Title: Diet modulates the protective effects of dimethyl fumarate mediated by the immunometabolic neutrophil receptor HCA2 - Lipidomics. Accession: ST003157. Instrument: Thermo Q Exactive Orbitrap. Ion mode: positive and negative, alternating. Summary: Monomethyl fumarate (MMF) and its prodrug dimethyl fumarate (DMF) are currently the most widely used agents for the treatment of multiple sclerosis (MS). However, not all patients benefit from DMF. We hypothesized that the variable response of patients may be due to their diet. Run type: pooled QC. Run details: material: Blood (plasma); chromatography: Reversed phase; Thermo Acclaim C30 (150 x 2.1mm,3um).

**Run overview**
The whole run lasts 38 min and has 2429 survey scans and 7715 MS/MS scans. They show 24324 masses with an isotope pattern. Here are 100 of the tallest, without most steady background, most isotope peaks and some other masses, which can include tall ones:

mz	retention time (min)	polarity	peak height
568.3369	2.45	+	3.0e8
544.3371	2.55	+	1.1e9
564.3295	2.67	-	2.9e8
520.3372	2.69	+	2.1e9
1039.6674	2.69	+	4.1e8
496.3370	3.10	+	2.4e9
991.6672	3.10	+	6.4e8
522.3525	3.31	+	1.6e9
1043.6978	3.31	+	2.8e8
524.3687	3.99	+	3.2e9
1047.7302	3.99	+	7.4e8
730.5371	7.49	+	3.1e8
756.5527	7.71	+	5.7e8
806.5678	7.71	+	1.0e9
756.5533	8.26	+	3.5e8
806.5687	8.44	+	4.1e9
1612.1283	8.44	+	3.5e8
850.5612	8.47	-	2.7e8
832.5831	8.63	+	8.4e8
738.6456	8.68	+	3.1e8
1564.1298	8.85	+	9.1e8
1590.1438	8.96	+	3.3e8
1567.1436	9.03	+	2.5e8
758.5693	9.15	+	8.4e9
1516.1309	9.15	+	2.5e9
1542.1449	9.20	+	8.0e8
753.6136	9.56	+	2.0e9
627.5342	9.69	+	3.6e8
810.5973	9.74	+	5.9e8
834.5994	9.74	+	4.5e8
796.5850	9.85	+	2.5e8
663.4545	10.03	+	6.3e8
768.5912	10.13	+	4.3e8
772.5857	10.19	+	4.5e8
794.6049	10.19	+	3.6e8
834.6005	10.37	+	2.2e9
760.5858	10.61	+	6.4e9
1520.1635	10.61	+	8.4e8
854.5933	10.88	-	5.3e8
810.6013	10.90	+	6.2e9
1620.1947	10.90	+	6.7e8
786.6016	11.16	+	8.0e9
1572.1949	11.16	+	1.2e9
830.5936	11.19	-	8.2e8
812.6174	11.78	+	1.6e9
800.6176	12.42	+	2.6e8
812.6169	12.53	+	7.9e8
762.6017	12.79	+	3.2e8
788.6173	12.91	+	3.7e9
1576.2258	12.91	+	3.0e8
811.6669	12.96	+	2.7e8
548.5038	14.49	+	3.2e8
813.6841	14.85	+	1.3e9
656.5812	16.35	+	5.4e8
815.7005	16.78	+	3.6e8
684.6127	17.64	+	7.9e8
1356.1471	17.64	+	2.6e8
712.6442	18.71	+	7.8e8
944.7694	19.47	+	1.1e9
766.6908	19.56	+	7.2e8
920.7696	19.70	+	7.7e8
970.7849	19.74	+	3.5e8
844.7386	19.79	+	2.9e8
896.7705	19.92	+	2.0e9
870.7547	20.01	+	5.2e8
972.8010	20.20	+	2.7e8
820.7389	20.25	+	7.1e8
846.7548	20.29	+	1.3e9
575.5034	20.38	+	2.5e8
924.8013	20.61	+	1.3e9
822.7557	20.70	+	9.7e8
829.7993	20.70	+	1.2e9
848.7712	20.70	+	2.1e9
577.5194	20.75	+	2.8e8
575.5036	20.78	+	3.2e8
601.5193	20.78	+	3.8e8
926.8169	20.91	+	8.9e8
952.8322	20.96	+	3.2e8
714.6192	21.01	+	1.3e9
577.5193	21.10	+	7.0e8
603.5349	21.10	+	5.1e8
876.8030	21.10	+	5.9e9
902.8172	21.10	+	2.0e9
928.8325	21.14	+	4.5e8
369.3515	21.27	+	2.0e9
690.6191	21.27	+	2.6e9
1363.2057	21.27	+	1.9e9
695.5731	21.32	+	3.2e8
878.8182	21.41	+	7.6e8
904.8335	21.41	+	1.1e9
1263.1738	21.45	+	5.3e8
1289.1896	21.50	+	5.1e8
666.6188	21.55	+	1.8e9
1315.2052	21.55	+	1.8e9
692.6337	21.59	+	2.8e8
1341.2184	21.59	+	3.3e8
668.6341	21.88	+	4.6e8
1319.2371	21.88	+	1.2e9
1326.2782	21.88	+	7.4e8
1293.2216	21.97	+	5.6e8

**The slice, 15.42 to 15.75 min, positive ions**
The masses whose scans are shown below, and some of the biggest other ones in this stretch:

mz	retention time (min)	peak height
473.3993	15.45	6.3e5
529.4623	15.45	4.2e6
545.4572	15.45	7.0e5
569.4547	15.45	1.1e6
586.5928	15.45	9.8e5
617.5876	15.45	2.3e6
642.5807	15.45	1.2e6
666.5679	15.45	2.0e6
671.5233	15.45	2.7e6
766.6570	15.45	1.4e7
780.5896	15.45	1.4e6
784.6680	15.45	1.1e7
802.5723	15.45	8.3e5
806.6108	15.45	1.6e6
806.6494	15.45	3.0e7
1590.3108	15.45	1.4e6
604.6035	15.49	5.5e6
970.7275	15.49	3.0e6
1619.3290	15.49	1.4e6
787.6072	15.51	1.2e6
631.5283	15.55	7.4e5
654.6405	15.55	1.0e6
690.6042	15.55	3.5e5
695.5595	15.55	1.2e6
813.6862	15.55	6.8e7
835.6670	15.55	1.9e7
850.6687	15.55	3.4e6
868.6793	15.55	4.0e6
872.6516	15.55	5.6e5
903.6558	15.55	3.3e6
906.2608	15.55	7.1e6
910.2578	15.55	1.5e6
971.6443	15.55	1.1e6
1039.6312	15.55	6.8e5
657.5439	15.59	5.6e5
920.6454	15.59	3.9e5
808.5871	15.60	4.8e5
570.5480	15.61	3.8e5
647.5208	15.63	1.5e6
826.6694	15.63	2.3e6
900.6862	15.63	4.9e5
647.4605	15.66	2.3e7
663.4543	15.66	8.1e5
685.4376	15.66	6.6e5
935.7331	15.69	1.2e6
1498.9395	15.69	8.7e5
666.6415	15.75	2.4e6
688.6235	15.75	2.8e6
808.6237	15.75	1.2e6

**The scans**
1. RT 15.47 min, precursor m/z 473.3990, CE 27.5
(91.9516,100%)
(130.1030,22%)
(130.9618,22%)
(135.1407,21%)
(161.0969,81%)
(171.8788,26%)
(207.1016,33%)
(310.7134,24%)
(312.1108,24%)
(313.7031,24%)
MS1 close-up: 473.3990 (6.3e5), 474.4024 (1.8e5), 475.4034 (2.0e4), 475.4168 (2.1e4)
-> Ion formula probably C31H53O3+. This scan alone may not settle the call. Some main peaks are unassigned, so the spectrum may be mixed.

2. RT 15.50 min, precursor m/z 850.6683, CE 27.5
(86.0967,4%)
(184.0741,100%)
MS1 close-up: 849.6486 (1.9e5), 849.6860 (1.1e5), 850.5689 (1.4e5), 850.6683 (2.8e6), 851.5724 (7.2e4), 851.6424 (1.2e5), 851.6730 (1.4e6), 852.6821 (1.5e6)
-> [M+H]+ of PC O-42:5, C50H92NO7P (rule-based lipid annotation).
Fragment ions: 86.0967: C5H12N+ | 184.0741: C5H15NO4P+

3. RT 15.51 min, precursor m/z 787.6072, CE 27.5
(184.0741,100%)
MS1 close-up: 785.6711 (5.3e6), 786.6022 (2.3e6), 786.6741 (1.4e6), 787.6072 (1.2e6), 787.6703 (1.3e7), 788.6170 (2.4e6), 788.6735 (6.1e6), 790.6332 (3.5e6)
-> Ion formula probably C44H85NO8P+. What was isolated is the M+1 isotope of that ion. The spectrum may be mixed.

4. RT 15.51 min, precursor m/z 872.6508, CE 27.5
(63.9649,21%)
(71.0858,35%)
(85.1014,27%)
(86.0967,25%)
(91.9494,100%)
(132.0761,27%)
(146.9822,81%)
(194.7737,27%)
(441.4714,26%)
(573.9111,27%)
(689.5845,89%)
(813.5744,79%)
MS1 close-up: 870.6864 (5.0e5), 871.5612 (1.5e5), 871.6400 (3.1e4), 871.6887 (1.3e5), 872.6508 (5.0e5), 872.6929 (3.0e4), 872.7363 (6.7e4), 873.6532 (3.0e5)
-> Elutes with scan 2, and the two masses fit one molecule, C50H92NO7P, as [M+H]+ there and [M+Na]+ here. So this ion is probably C50H92NNaO7P+.
Fragment ions: 71.0858: C5H11+ | 85.1014: C6H13+ | 86.0967: C5H12N+ | 146.9822: C2H5NaO4P+ | 441.4714: C29H61O2+ | 813.5744: C47H83NaO7P+ loss of C3H9N

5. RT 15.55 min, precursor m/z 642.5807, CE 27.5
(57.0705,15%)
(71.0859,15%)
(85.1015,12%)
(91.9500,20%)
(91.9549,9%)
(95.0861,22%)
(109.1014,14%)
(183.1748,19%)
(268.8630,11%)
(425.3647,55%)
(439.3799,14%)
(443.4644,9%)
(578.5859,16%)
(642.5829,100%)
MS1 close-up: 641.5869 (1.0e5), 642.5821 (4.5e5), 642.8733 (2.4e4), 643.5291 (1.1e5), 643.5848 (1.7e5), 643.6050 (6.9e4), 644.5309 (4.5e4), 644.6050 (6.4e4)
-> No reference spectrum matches. Formula: undetermined. By mass alone: 109.1014 C8H13+, 95.0861 C7H11+, 85.1015 C6H13+, 71.0859 C5H11+, 57.0705 C4H9+.

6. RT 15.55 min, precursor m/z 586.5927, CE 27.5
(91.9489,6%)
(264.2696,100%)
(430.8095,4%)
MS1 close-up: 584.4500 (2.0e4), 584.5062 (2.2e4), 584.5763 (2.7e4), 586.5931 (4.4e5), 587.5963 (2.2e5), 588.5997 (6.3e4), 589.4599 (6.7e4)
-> Ion formula probably C40H76NO+.
Fragment ions: 264.2696: C18H34N+

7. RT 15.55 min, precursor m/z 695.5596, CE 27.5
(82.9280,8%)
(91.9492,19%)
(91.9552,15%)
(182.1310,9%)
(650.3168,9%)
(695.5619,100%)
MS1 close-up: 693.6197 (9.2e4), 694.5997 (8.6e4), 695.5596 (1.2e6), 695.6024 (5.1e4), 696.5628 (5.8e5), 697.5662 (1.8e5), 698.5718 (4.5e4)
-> Likely inorganic or metal-containing ion.

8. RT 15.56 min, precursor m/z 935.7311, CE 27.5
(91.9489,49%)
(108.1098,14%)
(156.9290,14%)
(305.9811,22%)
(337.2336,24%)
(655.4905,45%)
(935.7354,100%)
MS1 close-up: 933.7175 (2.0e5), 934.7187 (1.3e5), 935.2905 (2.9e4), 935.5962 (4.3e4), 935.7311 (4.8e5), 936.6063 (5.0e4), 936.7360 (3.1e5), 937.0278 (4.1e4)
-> Ion formula probably C57H100NaO8+. This scan alone may not settle the call.

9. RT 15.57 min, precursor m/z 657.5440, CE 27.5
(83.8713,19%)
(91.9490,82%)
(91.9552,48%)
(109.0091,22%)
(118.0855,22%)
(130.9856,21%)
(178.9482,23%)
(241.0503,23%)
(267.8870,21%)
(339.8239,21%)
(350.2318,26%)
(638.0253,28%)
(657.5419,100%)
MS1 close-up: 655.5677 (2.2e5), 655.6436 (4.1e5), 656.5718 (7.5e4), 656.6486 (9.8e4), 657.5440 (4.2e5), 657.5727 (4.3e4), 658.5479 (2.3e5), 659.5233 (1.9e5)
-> Likely inorganic or metal-containing ion.

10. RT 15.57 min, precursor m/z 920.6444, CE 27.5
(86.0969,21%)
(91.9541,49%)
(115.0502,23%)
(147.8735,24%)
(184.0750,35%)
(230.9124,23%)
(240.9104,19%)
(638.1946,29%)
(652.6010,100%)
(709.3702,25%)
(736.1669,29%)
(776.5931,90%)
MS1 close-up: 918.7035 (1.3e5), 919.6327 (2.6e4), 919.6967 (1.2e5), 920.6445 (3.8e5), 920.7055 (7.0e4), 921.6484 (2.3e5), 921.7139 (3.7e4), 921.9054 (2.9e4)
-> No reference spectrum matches. Formula: undetermined. By mass alone: 115.0502 C4H7N2O2+, 86.0969 C5H12N+.

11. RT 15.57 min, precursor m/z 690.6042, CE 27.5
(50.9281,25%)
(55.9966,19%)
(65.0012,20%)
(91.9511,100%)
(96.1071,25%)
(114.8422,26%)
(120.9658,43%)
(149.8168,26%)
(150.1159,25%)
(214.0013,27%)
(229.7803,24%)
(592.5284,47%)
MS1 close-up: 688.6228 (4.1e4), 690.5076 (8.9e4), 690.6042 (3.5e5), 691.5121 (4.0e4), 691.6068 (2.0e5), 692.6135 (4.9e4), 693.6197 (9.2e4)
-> Likely inorganic or metal-containing ion.

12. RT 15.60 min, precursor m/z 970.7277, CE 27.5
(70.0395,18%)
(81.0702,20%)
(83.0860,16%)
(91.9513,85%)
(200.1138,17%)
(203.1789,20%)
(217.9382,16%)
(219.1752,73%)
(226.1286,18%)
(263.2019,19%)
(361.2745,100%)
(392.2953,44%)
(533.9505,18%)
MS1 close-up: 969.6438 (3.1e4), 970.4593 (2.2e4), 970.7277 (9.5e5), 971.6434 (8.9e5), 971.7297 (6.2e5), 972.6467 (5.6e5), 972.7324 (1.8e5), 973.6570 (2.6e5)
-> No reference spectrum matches. Formula: undetermined. By mass alone: 83.0860 C6H11+, 81.0702 C6H9+, 70.0395 C2H4N3+.

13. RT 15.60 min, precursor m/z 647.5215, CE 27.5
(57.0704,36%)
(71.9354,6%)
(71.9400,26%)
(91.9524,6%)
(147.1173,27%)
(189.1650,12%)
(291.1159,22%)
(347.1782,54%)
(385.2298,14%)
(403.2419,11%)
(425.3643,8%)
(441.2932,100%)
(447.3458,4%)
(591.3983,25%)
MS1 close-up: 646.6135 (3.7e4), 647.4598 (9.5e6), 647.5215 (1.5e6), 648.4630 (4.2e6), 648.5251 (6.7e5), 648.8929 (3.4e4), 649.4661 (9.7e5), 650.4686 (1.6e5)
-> The ion is C38H72NaO6+. Another ion of the same compound would help confirm this. The spectrum may be mixed.

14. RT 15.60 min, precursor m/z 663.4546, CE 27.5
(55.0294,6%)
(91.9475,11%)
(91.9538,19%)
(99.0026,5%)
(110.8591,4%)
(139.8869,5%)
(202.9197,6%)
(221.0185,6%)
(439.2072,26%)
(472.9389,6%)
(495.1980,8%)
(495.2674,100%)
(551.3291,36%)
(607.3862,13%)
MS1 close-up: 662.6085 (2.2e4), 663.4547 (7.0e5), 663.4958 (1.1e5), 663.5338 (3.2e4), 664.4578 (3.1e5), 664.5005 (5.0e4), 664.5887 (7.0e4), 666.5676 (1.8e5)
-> [M+H]+ of C42H63O4P; best candidate, uncertain: Tris(2,4-di-tert-butylphenyl)phosphate, CC(C)(C)c1ccc(OP(=O)(Oc2ccc(C(C)(C)C)cc2C(C)(C)C)Oc2ccc(C(C)(C)C)cc2C(C)(C)C)c(C(C)(C)C)c1. This scan alone may not settle the call.
Possible structures for C42H63O4P [M+H]+ (probability): Tris(2,4-di-tert-butylphenyl)phosphate, CC(C)(C)c1ccc(OP(=O)(Oc2ccc(C(C)(C)C)cc2C(C)(C)C)Oc2ccc(C(C)(C)C)cc2C(C)(C)C)c(C(C)(C)C)c1, p=64% | tris(3,5-ditert-butylphenyl) phosphate, CC(C)(C)c1cc(OP(=O)(Oc2cc(C(C)(C)C)cc(C(C)(C)C)c2)Oc2cc(C(C)(C)C)cc(C(C)(C)C)c2)cc(C(C)(C)C)c1, p=6% | not listed, p=30%
Fragment ions: 439.2072: C26H32O4P+ | 495.2674: C30H40O4P+ | 551.3291: C34H48O4P+

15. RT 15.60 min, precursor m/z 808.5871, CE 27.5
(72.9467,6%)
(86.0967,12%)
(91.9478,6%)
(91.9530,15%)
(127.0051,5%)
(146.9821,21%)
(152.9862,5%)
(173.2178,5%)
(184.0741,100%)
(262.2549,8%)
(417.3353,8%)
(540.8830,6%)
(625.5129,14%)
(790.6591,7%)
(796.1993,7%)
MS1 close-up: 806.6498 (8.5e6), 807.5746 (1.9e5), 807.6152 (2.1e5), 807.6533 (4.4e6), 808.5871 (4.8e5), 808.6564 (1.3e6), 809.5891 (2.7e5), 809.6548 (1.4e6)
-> C46H83NO8P+; most likely C46H82NO8P as [M+H]+. No structure assigned.
Fragment ions: 86.0967: C5H12N+ | 184.0741: C5H15NO4P+ | 262.2549: C18H32N+ | 417.3353: C27H45O3+

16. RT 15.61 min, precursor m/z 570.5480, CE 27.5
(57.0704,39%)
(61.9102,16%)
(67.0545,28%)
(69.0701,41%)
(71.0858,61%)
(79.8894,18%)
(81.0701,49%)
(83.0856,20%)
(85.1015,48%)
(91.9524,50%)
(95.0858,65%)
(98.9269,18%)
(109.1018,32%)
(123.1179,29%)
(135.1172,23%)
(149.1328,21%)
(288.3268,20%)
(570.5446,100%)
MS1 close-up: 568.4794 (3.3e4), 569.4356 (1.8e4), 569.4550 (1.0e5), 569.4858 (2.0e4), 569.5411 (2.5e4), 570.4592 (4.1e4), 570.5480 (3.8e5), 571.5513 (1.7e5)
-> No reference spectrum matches. Formula: undetermined. By mass alone: 149.1328 C11H17+, 135.1172 C10H15+, 123.1179 C9H15+, 109.1018 C8H13+, 95.0858 C7H11+, 85.1015 C6H13+, 83.0856 C6H11+, 81.0701 C6H9+, 71.0858 C5H11+, 69.0701 C5H9+, 67.0545 C5H7+, 57.0704 C4H9+.

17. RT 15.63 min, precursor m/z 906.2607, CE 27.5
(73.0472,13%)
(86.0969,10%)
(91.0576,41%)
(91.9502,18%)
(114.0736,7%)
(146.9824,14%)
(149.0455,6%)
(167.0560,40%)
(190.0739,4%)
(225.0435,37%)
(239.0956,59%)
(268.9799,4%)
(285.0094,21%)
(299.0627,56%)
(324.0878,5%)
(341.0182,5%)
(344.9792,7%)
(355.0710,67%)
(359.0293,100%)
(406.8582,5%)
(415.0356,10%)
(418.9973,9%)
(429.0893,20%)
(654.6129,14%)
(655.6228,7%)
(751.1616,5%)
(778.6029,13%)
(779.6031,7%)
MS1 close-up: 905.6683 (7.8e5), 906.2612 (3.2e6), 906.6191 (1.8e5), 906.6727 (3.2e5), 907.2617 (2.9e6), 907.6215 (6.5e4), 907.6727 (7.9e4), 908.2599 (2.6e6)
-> Likely siloxane background ion.

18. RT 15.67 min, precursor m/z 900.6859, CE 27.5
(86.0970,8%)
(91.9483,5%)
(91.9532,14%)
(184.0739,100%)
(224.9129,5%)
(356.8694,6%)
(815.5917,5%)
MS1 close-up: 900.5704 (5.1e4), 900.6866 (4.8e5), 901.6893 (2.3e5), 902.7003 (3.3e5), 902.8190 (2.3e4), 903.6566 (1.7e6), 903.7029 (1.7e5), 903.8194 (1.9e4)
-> C54H95NO7P+; most likely C54H94NO7P as [M+H]+. No structure assigned.
Fragment ions: 86.0970: C5H12N+ | 184.0739: C5H15NO4P+ | 815.5917: C49H84O7P+ loss of C5H11N

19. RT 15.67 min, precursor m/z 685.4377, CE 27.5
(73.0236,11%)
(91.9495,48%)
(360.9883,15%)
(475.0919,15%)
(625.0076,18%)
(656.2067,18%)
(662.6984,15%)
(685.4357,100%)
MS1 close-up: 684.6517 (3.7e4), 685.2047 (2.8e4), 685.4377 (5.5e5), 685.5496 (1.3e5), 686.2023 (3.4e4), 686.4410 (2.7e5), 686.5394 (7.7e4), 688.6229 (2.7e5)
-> Appears at about the same time as scan 14, and together they fit one molecule, C42H63O4P, as [M+H]+ there and [M+Na]+ here. So this ion is probably C42H63NaO4P+.

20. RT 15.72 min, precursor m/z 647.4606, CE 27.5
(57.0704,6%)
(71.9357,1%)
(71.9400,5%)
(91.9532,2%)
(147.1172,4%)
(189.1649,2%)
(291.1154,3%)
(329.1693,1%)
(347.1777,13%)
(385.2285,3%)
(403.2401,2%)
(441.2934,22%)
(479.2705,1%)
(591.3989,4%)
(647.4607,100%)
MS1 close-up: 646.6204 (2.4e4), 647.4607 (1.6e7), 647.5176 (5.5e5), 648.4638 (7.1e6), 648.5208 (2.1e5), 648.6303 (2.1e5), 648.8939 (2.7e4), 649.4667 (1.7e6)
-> [M+H]+ of C42H63O3P; best candidate, uncertain: Irgafos 168, CC(C)(C)c1ccc(OP(Oc2ccc(C(C)(C)C)cc2C(C)(C)C)Oc2ccc(C(C)(C)C)cc2C(C)(C)C)c(C(C)(C)C)c1. Likely class: Benzene and substituted derivatives.
Possible structures for C42H63O3P [M+H]+ (probability): Irgafos 168, CC(C)(C)c1ccc(OP(Oc2ccc(C(C)(C)C)cc2C(C)(C)C)Oc2ccc(C(C)(C)C)cc2C(C)(C)C)c(C(C)(C)C)c1, p=60% | tris(3,5-ditert-butylphenyl) phosphite, CC(C)(C)c1cc(OP(Oc2cc(C(C)(C)C)cc(C(C)(C)C)c2)Oc2cc(C(C)(C)C)cc(C(C)(C)C)c2)cc(C(C)(C)C)c1, p=7% | not listed, p=33%
Fragment ions: 57.0704: C4H9+ | 147.1172: C11H15+ | 189.1649: C14H21+ | 291.1154: C16H20O3P+ | 347.1777: C20H28O3P+ | 403.2401: C24H36O3P+ | 479.2705: C30H40O3P+ | 591.3989: C38H56O3P+ loss of C4H8 | 647.4607: C42H64O3P+ precursor

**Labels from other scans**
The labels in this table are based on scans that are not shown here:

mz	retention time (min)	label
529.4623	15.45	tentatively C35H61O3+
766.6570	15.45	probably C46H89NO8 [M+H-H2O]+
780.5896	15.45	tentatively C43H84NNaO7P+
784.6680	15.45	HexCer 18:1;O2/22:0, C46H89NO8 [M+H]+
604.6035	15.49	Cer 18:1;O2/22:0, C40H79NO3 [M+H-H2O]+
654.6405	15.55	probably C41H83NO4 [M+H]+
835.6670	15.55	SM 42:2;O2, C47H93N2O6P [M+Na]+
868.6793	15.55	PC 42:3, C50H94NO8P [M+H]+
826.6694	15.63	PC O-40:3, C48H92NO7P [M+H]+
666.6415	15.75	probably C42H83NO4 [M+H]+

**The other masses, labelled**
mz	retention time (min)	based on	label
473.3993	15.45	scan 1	tentatively C31H53O3+ (the spectrum may be mixed)
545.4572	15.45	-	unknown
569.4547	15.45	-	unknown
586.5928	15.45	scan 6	tentatively C40H76NO+
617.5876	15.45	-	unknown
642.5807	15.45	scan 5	unknown
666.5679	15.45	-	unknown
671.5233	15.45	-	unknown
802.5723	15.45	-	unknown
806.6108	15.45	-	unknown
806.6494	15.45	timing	probably [M+Na]+ of the molecule that gives 784.6680 (HexCer 18:1;O2/22:0)
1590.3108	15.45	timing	probably [2M+Na]+ of the molecule that gives 784.6680 (HexCer 18:1;O2/22:0)
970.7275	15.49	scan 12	unknown
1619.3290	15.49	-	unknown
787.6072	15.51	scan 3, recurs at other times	perhaps an isotope peak of C44H85NO8P+ (perhaps background, or a peak's tail)
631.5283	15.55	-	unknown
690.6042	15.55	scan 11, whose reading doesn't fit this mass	unknown
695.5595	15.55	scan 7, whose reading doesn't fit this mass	unknown
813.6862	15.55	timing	probably [M+H]+ of the molecule that gives 835.6670 (SM 42:2;O2)
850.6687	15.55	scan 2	PC O-42:5, C50H92NO7P [M+H]+
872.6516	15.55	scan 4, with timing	probably [M+Na]+ of the molecule that gives 850.6687 (PC O-42:5)
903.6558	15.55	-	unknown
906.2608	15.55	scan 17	probably a siloxane background ion
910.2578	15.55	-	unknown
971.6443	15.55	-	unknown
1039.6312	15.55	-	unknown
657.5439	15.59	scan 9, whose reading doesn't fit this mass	unknown
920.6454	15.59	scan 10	unknown
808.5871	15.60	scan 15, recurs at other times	probably C46H82NO8P [M+H]+ (perhaps background, or a peak's tail)
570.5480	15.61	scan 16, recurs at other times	unknown (perhaps background, or a peak's tail)
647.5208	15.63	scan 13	probably C38H72NaO6+ (the spectrum may be mixed)
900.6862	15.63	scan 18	probably C54H94NO7P [M+H]+
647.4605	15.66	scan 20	tentatively Irgafos 168, C42H63O3P [M+H]+, usually a lab contaminant
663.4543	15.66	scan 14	tentatively Tris(2,4-di-tert-butylphenyl)phosphate, C42H63O4P [M+H]+, usually a lab contaminant
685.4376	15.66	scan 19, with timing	probably [M+Na]+ of the molecule that gives 663.4543 (tentatively Tris(2,4-di-tert-butylphenyl)phosphate), usually a lab contaminant
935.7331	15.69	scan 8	tentatively C57H100NaO8+
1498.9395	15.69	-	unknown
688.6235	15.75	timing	probably [M+Na]+ of the molecule that gives 666.6415 (C42H83NO4)
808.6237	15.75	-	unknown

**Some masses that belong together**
- At 15.45 min, 3 masses probably come from one molecule, HexCer 18:1;O2/22:0 (C46H89NO8): 784.6680 [M+H]+, 806.6494 [M+Na]+ and 1590.3108 [2M+Na]+.
- At 15.55 min, 2 masses probably come from one molecule, PC O-42:5 (C50H92NO7P): 850.6687 [M+H]+ and 872.6516 [M+Na]+.
- At 15.55 min, 2 masses probably come from one molecule, SM 42:2;O2 (C47H93N2O6P): 835.6670 [M+Na]+ and 813.6862 [M+H]+.
- At 15.66 min, 2 masses probably come from one molecule, tentatively Tris(2,4-di-tert-butylphenyl)phosphate (C42H63O4P), usually a lab contaminant: 663.4543 [M+H]+ and 685.4376 [M+Na]+.
- At 15.75 min, 2 masses probably come from one molecule, C42H83NO4: 666.6415 [M+H]+ and 688.6235 [M+Na]+.